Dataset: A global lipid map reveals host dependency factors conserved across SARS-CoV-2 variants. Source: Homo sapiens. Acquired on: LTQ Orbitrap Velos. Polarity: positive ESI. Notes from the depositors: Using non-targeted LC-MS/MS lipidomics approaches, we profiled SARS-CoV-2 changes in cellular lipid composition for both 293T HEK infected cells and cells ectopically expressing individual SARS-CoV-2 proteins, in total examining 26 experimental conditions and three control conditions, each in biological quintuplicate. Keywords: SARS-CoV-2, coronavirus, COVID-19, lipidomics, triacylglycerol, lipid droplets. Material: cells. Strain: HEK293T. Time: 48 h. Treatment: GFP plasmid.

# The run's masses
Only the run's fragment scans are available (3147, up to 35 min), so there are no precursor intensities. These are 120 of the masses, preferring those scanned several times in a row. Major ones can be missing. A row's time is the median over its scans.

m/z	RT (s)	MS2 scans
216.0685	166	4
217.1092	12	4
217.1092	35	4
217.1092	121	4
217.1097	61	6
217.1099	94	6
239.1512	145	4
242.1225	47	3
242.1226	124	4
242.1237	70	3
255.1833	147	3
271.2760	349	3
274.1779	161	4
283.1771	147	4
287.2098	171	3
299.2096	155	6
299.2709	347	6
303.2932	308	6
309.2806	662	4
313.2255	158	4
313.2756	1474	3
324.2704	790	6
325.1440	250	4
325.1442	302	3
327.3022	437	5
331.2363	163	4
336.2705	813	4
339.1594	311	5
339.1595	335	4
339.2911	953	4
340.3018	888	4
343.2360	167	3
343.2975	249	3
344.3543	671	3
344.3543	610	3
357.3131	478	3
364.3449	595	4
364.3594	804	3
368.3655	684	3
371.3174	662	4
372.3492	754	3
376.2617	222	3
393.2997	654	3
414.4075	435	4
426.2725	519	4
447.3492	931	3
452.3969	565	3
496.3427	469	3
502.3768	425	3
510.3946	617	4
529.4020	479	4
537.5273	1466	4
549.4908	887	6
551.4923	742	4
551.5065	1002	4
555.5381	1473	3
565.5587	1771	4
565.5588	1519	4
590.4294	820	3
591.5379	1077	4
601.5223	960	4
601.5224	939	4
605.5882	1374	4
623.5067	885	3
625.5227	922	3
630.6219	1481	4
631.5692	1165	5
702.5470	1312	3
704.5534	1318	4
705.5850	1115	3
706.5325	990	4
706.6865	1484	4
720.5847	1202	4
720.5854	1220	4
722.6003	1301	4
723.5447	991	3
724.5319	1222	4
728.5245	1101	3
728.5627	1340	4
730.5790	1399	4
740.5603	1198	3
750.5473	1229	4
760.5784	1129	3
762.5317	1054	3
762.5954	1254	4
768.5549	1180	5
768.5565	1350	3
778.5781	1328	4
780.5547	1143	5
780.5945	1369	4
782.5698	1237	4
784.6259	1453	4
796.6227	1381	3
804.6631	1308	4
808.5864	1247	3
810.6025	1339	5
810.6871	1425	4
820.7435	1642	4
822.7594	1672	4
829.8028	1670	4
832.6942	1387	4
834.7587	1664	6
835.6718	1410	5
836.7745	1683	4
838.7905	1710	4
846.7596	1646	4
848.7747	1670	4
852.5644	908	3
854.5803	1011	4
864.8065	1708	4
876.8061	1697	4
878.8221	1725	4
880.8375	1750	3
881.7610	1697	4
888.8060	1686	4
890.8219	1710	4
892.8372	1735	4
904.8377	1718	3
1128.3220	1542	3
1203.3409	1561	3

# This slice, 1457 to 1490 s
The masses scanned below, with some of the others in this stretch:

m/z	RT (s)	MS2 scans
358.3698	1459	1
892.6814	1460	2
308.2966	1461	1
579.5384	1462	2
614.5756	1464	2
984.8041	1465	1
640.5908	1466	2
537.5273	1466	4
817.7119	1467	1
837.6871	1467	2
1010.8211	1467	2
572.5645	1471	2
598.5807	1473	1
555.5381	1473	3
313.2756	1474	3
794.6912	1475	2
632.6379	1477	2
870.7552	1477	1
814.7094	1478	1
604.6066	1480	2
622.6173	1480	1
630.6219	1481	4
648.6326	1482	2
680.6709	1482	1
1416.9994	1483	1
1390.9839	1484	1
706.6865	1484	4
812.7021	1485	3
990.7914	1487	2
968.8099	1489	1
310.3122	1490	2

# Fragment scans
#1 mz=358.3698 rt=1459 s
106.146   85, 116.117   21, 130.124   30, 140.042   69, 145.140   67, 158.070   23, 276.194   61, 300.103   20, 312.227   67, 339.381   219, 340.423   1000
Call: Ion formula C22H48NO2+; adduct and structure open. Some main peaks are unassigned, so the spectrum may be mixed.

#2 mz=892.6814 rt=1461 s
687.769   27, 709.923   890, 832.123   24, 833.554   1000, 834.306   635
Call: Ion formula C50H96NNaO8P+; adduct and structure open. A better scan would help confirm this. Some main peaks are unassigned, so the spectrum may be mixed.

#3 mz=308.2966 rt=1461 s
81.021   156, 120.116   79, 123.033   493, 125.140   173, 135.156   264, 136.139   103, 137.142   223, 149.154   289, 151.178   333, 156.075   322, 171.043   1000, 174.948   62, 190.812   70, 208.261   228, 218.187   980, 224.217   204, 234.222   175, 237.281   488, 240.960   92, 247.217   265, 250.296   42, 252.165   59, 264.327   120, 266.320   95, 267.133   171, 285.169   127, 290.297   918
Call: Ion formula probably C20H38NO+. Some main peaks are unassigned, so the spectrum may be mixed.

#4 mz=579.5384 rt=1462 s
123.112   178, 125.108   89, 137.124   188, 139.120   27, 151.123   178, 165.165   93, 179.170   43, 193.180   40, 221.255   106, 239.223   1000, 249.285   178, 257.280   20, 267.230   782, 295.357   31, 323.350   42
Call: Ion formula C37H71O4+; adduct and structure open. A better scan would help confirm this.

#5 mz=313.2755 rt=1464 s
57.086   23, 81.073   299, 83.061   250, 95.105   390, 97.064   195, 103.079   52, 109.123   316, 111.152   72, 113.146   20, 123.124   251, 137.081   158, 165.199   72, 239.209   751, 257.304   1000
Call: Ion formula probably C19H37O3+. A better scan would help confirm this. Some main peaks are unassigned, so the spectrum may be mixed.

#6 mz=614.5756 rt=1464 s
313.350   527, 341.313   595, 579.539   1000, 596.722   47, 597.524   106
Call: C37H76NO5+; most likely C37H72O5 as [M+NH4]+. No structure assigned.

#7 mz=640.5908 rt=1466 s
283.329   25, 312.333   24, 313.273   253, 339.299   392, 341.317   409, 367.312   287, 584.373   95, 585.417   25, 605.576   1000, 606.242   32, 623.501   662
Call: Ion formula C39H78NO5+; adduct and structure open. A better scan would help confirm this.

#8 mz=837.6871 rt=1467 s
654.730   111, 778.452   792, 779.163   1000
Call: Ion formula probably C47H95N2NaO6P+. A better scan would help confirm this. Some main peaks are unassigned, so the spectrum may be mixed.

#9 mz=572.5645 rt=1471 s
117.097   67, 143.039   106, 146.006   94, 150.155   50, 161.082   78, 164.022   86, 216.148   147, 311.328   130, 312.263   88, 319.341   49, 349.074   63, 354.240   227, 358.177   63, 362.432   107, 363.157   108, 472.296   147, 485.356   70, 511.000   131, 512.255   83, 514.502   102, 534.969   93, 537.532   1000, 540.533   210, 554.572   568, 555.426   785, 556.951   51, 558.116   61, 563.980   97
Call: Ion formula probably C35H74NO4+. A better scan would help confirm this.

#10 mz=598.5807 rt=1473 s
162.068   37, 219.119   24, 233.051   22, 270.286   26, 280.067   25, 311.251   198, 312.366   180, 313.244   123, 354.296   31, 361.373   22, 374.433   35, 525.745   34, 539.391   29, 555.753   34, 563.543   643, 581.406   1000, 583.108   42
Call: Ion formula probably C37H76NO4+. A better scan would help confirm this. Some main peaks are unassigned, so the spectrum may be mixed.

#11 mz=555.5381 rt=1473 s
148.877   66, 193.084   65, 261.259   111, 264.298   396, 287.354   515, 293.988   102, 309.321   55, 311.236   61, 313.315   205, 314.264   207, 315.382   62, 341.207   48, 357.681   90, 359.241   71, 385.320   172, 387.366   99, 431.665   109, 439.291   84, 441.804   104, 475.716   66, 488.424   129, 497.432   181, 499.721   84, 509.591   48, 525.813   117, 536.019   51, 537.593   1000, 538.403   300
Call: Ion formula probably C35H71O4+. Another ion of the same compound would help confirm this. Some main peaks are unassigned, so the spectrum may be mixed.

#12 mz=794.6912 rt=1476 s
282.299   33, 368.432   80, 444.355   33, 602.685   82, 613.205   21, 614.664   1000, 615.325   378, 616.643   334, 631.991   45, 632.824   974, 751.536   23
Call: Tentatively the lipid HexCer 42:1;O2 (C48H93NO8, [M+H-H2O]+). Some main peaks are unassigned, so the spectrum may be mixed.

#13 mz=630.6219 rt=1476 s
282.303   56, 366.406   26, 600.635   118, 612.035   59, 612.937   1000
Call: Ion formula C42H80NO2+; adduct and structure open. A better scan would help confirm this. Some main peaks are unassigned, so the spectrum may be mixed.

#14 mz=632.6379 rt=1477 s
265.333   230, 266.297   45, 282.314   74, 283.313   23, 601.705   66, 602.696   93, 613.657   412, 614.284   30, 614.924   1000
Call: Ion formula C42H82NO2+; adduct and structure open. A better scan would help confirm this. Some main peaks are unassigned, so the spectrum may be mixed.

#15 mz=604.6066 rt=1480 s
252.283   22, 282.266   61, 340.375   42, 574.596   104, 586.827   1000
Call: Ion formula C40H78NO2+; adduct and structure open. A better scan would help confirm this. Some main peaks are unassigned, so the spectrum may be mixed.

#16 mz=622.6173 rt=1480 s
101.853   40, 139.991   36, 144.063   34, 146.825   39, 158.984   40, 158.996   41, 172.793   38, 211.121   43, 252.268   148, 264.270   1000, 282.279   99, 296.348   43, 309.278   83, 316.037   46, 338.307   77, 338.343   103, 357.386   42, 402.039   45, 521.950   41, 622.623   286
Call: Probably Cer 40:1;O2, C40H79NO3, as [M+H]+. A better scan would help confirm this.
Assigned peaks:
264.270: C18H34N+
338.307: C21H40NO2+
338.343: C22H44NO+
622.623: precursor

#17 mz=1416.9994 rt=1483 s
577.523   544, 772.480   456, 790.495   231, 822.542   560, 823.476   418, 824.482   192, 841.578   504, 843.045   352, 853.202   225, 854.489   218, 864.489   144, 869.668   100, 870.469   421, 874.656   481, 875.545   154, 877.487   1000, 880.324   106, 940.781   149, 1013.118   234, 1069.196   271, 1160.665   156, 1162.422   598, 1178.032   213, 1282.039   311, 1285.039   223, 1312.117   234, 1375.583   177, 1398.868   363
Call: Ion formula probably C77H144NO17P2+. Some main peaks are unassigned, so the spectrum may be mixed.

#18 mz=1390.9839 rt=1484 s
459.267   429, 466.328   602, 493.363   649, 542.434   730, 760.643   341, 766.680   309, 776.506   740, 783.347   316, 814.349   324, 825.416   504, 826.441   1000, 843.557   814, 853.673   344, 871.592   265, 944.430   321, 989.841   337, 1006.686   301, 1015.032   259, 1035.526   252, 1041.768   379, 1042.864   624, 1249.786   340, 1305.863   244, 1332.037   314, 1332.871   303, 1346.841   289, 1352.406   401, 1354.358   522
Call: Ion formula probably C75H142NO17P2+. A better scan would help confirm this.

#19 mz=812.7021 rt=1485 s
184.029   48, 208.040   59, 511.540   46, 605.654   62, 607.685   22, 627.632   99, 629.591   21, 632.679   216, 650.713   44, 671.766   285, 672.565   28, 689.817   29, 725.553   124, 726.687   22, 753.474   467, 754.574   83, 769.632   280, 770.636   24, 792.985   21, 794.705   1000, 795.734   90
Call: Ion formula probably C48H94NO8+. Some main peaks are unassigned, so the spectrum may be mixed.

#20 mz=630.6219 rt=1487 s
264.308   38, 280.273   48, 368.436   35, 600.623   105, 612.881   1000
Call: Reads as inorganic or metal-containing ion.

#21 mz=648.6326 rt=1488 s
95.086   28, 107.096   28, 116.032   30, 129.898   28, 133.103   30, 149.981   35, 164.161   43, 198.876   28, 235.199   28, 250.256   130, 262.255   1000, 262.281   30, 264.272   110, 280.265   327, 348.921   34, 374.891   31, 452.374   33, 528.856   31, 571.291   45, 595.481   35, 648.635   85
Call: C42H82NO3+; most likely C42H81NO3 as [M+H]+. No structure assigned. A better scan would help confirm this.
Assigned peaks:
262.255: C18H32N+
280.265: C18H34NO+
648.635: precursor

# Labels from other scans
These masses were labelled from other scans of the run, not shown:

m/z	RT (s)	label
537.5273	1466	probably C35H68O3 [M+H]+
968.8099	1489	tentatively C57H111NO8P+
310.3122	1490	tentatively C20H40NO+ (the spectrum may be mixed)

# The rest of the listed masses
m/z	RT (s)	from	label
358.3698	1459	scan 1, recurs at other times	probably C22H48NO2+ (the spectrum may be mixed) (perhaps background, or a peak's tail)
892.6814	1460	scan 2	probably C50H96NNaO8P+ (the spectrum may be mixed)
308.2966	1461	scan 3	tentatively C20H38NO+ (the spectrum may be mixed)
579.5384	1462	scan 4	probably C37H71O4+
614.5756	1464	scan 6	probably C37H72O5 [M+NH4]+
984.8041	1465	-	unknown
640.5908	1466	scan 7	probably C39H78NO5+
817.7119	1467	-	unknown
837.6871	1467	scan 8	tentatively C47H95N2NaO6P+ (the spectrum may be mixed)
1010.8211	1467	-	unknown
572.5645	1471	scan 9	tentatively C35H74NO4+
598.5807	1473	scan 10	tentatively C37H76NO4+ (the spectrum may be mixed)
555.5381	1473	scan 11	tentatively C35H71O4+ (the spectrum may be mixed)
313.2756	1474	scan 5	tentatively C19H37O3+ (the spectrum may be mixed)
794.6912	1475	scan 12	tentatively HexCer 42:1;O2, C48H93NO8 [M+H-H2O]+ (the spectrum may be mixed)
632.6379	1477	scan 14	probably C42H82NO2+ (the spectrum may be mixed)
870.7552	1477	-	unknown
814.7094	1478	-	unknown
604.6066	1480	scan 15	probably C40H78NO2+ (the spectrum may be mixed)
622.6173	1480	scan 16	likely Cer 40:1;O2, C40H79NO3 [M+H]+
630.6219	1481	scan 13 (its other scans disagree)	probably C42H80NO2+ (the spectrum may be mixed)
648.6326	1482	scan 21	probably C42H81NO3 [M+H]+
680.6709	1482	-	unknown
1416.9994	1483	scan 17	tentatively C77H144NO17P2+ (the spectrum may be mixed)
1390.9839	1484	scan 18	tentatively C75H142NO17P2+
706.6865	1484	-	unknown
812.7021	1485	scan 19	tentatively C48H94NO8+ (the spectrum may be mixed)
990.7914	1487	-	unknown